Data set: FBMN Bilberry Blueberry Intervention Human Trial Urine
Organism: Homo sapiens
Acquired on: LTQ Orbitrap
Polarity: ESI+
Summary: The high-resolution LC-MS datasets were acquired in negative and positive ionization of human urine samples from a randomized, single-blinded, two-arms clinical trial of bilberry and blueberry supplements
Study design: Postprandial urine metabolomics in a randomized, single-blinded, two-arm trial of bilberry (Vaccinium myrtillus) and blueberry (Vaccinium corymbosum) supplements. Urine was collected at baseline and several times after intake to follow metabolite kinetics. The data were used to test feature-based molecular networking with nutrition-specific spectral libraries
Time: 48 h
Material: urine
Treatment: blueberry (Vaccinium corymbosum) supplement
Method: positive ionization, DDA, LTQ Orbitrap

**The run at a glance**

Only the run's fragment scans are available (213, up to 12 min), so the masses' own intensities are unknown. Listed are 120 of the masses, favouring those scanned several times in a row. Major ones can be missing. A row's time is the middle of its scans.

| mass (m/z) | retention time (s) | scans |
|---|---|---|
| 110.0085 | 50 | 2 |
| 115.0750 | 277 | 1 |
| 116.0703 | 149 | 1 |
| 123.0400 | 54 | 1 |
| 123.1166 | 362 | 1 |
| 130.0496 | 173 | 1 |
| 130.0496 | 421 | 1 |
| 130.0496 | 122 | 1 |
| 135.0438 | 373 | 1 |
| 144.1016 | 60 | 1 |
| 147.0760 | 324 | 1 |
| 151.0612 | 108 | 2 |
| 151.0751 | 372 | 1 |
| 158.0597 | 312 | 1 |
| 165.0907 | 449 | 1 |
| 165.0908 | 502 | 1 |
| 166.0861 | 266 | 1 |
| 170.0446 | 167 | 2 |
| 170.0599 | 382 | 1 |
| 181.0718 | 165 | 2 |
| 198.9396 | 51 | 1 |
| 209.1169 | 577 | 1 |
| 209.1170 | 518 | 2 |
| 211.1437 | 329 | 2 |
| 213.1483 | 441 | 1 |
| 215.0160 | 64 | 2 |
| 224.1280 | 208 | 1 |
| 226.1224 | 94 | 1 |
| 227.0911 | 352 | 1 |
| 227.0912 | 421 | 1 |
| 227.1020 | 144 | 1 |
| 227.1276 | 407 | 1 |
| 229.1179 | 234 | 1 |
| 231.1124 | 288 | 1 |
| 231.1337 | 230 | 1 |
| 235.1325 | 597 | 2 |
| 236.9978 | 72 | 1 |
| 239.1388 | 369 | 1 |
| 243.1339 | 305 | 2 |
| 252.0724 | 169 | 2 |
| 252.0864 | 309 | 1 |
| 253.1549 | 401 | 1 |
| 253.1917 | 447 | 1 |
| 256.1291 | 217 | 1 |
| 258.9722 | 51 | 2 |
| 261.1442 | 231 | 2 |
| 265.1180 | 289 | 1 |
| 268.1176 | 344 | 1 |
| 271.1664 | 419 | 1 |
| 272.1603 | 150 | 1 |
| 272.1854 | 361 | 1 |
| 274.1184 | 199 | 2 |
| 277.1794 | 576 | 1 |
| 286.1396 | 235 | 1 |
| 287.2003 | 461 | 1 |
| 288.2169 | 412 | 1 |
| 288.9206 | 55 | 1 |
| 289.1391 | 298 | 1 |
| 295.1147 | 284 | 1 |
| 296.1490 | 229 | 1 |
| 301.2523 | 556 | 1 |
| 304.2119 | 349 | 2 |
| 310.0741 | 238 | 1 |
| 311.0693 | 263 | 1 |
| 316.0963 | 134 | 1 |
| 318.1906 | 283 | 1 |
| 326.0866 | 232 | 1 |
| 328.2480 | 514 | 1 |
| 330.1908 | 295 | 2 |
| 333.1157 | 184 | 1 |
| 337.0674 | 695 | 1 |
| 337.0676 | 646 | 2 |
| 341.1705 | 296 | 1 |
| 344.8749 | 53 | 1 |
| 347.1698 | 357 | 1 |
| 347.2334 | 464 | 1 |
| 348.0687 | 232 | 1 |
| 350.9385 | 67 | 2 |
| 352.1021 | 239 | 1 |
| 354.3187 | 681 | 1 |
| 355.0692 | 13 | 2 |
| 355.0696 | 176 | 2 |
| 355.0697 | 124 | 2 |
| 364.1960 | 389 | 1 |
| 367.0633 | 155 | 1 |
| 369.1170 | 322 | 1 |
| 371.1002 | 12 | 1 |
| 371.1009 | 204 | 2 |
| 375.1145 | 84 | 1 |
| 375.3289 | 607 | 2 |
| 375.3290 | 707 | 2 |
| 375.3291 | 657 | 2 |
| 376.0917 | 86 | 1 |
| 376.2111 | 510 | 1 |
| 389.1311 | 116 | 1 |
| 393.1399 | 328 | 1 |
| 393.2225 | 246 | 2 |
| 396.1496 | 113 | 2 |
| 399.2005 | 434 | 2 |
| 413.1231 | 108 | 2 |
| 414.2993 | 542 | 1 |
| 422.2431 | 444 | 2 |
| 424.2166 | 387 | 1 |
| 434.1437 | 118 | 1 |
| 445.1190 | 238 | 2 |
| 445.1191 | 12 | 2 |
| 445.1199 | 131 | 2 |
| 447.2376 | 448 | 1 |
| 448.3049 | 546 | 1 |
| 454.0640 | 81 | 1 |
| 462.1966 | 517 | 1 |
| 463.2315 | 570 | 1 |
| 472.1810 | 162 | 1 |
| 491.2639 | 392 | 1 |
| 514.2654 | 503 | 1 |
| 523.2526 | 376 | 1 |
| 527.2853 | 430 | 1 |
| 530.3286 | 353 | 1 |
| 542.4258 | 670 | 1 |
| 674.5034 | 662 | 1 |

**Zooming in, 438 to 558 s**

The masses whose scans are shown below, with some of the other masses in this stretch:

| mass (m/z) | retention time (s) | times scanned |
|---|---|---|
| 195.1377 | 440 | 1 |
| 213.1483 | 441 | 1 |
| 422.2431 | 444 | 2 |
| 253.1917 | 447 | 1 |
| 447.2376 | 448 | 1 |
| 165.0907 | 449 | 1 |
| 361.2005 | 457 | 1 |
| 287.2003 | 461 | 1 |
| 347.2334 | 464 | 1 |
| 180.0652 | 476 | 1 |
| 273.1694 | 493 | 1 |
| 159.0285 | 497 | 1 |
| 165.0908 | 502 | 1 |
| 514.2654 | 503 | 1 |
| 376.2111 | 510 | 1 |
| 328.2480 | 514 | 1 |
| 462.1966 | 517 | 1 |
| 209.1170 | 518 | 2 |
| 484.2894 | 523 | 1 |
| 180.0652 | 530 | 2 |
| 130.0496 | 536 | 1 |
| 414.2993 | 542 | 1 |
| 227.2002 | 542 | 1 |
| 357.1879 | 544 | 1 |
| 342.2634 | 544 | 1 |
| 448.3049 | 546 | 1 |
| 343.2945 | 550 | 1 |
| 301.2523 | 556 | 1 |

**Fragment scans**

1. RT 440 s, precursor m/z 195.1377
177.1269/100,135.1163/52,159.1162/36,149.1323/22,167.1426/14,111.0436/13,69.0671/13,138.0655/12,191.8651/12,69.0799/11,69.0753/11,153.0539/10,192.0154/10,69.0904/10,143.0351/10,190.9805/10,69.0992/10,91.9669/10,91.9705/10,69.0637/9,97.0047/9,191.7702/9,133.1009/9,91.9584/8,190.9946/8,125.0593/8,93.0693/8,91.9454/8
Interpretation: Composition C12H19O2+; not identified further. Estimated probability 1.00.
Annotated peaks: 177.1269: C12H17O+; 167.1426: C11H19O+; 159.1162: C12H15+; 149.1323: C11H17+; 135.1163: C10H15+; 133.1009: C10H13+; 125.0593: C7H9O2+; 111.0436: C6H7O2+; 93.0693: C7H9+
Structure candidates, most likely first: Sedanolide, CCCCC1OC(=O)C2=CCCCC21 as [M+H]+ 0.31; 5-(6-Methyl-6-hydroxyheptyl)furan-2(5H)-one, CC(C)(O)CCCCCC1C=CC(=O)O1 as [M+H-H2O]+ 0.07; 2-[(Z)-hept-1-enyl]-2,5-dihydropyran-6-one, CCCCCC=CC1C=CCC(=O)O1 as [M+H]+ 0.06; something else 0.56

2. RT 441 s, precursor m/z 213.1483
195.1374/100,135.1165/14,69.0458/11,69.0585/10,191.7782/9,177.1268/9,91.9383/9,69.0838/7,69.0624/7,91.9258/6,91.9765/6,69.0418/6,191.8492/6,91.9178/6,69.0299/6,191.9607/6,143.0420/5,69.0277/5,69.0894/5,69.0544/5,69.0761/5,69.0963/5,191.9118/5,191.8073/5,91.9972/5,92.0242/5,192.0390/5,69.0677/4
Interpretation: Composition C12H21O3+; not identified further. Estimated probability 0.99.
Annotated peaks: 195.1374: C12H19O2+; 177.1268: C12H17O+; 135.1165: C10H15+

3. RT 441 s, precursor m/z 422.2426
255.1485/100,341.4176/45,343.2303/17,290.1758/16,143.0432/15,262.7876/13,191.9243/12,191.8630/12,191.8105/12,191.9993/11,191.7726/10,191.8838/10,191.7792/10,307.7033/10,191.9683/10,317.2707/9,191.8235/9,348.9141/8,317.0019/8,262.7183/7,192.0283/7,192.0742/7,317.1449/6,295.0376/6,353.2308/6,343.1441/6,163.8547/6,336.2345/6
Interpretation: Ion formula probably C25H32N3O3+. This scan alone may not settle the call. Much of the strong signal is not assigned to this ion.

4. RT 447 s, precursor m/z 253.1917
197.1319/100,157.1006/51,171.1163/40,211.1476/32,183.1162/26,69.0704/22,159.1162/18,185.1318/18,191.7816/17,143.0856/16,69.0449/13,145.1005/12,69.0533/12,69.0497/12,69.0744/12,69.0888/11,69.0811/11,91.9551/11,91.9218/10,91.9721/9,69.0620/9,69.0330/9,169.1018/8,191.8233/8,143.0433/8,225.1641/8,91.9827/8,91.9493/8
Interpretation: No confident match or formula.

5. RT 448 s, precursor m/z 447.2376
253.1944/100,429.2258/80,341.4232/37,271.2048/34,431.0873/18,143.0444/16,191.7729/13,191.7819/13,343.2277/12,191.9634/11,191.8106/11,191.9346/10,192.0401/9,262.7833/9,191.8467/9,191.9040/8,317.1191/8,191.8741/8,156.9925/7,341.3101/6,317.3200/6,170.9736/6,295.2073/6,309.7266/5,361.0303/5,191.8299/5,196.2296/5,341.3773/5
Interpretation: Ion C25H35O7+, likely [M+H]+ of C25H34O7; structure open. Estimated probability 0.78.
Annotated peaks: 429.2258: C25H33O6+; 271.2048: C19H27O+; 253.1944: C19H25+

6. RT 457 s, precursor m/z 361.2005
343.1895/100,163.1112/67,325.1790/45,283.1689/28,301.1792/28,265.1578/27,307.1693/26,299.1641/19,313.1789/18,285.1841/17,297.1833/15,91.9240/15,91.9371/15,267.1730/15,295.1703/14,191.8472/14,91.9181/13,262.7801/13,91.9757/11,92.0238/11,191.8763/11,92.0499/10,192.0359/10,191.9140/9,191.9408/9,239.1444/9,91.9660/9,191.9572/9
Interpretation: Composition C21H29O5+; not identified further. Estimated probability 1.00. Class: Steroids and steroid derivatives.
Annotated peaks: 343.1895: C21H27O4+; 325.1790: C21H25O3+; 313.1789: C20H25O3+; 307.1693: C21H23O2+; 301.1792: C19H25O3+; 299.1641: C19H23O3+; 297.1833: C20H25O2+; 285.1841: C19H25O2+; 283.1689: C19H23O2+; 267.1730: C19H23O+; 265.1578: C19H21O+; 163.1112: C11H15O+

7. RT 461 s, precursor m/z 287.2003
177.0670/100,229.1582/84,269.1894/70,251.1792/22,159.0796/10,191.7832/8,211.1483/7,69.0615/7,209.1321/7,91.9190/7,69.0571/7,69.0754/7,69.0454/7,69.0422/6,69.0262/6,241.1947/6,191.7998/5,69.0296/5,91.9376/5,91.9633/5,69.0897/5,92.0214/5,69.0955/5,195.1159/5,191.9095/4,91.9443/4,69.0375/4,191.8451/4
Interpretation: Ion formula probably C19H27O2+. May be an in-source fragment. Estimated probability 0.89.
Annotated peaks: 269.1894: C19H25O+; 251.1792: C19H23+; 241.1947: C18H25+; 229.1582: C16H21O+; 211.1483: C16H19+; 209.1321: C16H17+; 159.0796: C11H11O+

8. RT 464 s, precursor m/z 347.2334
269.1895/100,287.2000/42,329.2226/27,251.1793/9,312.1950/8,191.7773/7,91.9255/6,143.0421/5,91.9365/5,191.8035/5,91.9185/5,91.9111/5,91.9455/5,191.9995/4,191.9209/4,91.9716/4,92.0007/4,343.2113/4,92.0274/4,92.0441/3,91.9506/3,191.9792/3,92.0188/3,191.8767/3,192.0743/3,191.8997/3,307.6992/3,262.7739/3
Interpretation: Ion formula probably C20H31N2O3+. Estimated probability 0.57.
Annotated peaks: 329.2226: C20H29N2O2+; 312.1950: C20H26NO2+; 287.2000: C19H27O2+; 269.1895: C19H25O+; 251.1793: C19H23+

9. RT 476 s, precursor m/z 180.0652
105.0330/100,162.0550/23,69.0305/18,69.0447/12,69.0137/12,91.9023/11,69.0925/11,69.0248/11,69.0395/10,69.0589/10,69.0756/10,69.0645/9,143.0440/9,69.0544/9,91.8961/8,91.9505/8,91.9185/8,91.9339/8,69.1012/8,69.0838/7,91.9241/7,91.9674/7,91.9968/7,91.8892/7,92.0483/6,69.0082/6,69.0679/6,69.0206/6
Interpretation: [M+H]+ of C9H9NO3; a weak lead is Hippuric acid, O=C(O)CNC(=O)c1ccccc1 or something close to it. Estimated probability 0.60.
Annotated peaks: 162.0550: C9H8NO2+; 105.0330: C7H5O+; 92.0483: C6H6N+
Structure candidates for C9H9NO3 [M+H]+, most likely first: Hippuric acid, O=C(O)CNC(=O)c1ccccc1 0.13; something else 0.87

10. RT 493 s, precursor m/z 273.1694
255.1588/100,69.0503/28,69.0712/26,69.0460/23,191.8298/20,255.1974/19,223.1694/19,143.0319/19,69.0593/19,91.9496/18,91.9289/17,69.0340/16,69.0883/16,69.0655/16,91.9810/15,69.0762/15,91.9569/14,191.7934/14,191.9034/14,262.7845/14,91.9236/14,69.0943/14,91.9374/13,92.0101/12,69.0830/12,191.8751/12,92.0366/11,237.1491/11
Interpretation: Ion formula probably C14H25O5+. Much of the strong signal is not assigned to this ion.

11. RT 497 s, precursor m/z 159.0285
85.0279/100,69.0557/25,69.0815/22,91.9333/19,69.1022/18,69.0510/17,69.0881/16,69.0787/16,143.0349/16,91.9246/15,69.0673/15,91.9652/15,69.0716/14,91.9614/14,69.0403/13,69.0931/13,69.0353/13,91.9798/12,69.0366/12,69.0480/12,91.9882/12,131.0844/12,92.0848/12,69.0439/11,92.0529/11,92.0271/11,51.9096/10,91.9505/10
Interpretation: Ion formula probably C6H7O5+. Much of the strong signal is not assigned to this ion.

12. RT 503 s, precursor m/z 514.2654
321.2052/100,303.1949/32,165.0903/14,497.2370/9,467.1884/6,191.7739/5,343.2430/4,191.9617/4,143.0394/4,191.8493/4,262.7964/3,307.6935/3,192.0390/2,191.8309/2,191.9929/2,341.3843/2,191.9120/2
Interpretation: Ion formula probably C25H40NO10+. This scan alone may not settle the call. Estimated probability 0.88.
Annotated peaks: 497.2370: C25H37O10+; 321.2052: C19H29O4+; 303.1949: C19H27O3+; 165.0903: C10H13O2+

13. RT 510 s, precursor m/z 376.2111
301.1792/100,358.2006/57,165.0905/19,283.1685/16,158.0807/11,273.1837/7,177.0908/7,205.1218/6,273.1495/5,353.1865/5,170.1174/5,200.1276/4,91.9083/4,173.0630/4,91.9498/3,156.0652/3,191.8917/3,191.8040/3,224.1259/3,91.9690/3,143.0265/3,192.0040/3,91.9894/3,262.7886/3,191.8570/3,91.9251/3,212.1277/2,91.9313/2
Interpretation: Ion C21H30NO5+, likely [M+H]+ of C21H29NO5; structure open. Estimated probability 0.74.
Annotated peaks: 358.2006: C21H28NO4+; 301.1792: C19H25O3+; 283.1685: C19H23O2+; 273.1837: C18H25O2+; 205.1218: C13H17O2+; 200.1276: C10H18NO3+; 177.0908: C11H13O2+; 170.1174: C9H16NO2+; 165.0905: C10H13O2+; 158.0807: C7H12NO3+

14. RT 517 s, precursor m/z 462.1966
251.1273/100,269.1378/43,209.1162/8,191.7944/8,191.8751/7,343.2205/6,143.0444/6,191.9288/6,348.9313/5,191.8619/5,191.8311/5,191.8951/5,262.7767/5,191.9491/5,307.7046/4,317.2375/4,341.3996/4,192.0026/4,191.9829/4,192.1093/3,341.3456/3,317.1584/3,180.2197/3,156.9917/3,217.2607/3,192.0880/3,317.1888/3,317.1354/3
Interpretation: Ion C20H32NO11+, likely [M+NH4]+ of C20H28O11; structure open. Estimated probability 0.81.
Annotated peaks: 269.1378: C14H21O5+; 251.1273: C14H19O4+; 209.1162: C12H17O3+

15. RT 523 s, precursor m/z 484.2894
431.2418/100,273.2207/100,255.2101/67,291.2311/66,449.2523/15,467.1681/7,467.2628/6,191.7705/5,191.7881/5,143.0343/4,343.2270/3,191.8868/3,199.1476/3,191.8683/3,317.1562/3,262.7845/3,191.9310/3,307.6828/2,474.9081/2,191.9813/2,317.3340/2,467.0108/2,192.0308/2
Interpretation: [M+NH4]+ of C25H38O8; a weak lead is Androsterone glucuronide, CC12CCC3C(CCC4CC(OC5OC(C(=O)O)C(O)C(O)C5O)CCC43C)C1CCC2=O or something close to it. Estimated probability 0.55.
Annotated peaks: 467.2628: C25H39O8+; 449.2523: C25H37O7+; 431.2418: C25H35O6+; 291.2311: C19H31O2+; 273.2207: C19H29O+; 255.2101: C19H27+

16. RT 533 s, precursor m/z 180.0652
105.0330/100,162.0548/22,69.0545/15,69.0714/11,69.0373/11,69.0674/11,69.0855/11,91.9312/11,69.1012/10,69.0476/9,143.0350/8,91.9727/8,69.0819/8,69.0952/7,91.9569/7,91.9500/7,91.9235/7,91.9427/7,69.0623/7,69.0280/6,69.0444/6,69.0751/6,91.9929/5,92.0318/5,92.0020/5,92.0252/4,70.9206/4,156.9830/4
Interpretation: [M+H]+ of C9H9NO3; a weak lead is Hippuric acid, O=C(O)CNC(=O)c1ccccc1 or something close to it. Estimated probability 0.62.
Annotated peaks: 162.0548: C9H8NO2+; 105.0330: C7H5O+

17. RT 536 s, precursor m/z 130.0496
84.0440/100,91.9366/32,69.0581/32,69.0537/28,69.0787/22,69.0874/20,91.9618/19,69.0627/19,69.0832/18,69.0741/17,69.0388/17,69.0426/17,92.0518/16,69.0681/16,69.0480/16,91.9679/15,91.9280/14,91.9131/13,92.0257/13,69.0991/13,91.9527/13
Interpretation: Ion C5H8NO3+, likely [M+H]+ of C5H7NO3; structure open. Much of the strong signal is not assigned to this ion.

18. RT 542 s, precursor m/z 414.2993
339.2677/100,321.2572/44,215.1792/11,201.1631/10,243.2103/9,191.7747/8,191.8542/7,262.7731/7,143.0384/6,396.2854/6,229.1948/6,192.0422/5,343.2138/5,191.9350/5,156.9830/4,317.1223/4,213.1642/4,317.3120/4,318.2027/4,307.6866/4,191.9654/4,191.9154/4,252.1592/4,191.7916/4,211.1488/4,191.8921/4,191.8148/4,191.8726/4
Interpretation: Composition C26H40NO3+; not identified further. Estimated probability 0.99. Class: Steroids and steroid derivatives.
Annotated peaks: 339.2677: C24H35O+; 321.2572: C24H33+; 243.2103: C18H27+; 229.1948: C17H25+; 215.1792: C16H23+; 213.1642: C16H21+; 201.1631: C15H21+

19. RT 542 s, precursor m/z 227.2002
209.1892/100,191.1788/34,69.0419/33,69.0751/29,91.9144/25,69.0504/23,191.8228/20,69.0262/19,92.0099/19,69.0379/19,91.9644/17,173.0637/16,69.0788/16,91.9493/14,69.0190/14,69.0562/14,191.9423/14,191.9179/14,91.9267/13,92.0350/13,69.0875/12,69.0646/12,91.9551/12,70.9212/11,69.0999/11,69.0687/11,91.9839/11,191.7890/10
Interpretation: Composition C14H27O2+; not identified further. Much of the strong signal is not assigned to this ion.

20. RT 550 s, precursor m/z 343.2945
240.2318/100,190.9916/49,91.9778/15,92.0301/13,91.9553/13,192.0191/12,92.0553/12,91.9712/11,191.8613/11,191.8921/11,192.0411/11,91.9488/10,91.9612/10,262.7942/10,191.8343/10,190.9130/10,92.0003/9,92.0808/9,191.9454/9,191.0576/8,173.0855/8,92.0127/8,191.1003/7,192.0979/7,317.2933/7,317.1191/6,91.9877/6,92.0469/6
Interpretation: Ion formula probably C19H39N2O3+. Much of the strong signal is not assigned to this ion.

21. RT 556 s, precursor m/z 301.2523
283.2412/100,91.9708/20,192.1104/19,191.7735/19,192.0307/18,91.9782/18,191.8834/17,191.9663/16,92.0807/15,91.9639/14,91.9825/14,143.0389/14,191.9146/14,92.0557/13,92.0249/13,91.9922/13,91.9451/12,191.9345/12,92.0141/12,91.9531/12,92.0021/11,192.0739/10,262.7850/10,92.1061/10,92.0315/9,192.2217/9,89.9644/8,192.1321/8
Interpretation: Ion formula probably C21H33O+. Much of the strong signal is not assigned to this ion.

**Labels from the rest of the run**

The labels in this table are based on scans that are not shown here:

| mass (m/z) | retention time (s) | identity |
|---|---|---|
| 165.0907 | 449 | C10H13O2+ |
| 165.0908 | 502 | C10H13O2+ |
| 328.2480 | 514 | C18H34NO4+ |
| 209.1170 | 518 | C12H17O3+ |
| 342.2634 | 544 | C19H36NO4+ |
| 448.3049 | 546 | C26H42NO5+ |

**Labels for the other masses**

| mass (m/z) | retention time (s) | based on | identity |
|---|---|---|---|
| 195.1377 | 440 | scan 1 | C12H19O2+ |
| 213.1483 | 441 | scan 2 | C12H21O3+ |
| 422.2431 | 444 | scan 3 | tentatively C25H32N3O3+ (the spectrum may be mixed) |
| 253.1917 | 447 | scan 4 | unknown |
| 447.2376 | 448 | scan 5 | probably C25H34O7 [M+H]+ |
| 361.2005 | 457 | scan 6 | C21H29O5+ |
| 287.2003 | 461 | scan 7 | tentatively C19H27O2+ |
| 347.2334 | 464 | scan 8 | tentatively C20H31N2O3+ |
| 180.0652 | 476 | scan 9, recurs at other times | tentatively Hippuric acid or an isomer, C9H9NO3 [M+H]+ (perhaps background, or a peak's tail) |
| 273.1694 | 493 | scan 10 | tentatively C14H25O5+ (the spectrum may be mixed) |
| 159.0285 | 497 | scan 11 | tentatively C6H7O5+ (the spectrum may be mixed) |
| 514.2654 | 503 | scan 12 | tentatively C25H40NO10+ |
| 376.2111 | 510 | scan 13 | probably C21H29NO5 [M+H]+ |
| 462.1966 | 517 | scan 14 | probably C20H28O11 [M+NH4]+ |
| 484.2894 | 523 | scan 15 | tentatively Androsterone glucuronide or an isomer, C25H38O8 [M+NH4]+ |
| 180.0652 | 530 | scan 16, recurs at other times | tentatively Hippuric acid or an isomer, C9H9NO3 [M+H]+ (perhaps background, or a peak's tail) |
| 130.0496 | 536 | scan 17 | probably C5H7NO3 [M+H]+ (the spectrum may be mixed) |
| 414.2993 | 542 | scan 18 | C26H40NO3+ |
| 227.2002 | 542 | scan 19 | probably C14H27O2+ (the spectrum may be mixed) |
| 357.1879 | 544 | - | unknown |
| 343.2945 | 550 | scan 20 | tentatively C19H39N2O3+ (the spectrum may be mixed) |
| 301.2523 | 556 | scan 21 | tentatively C21H33O+ (the spectrum may be mixed) |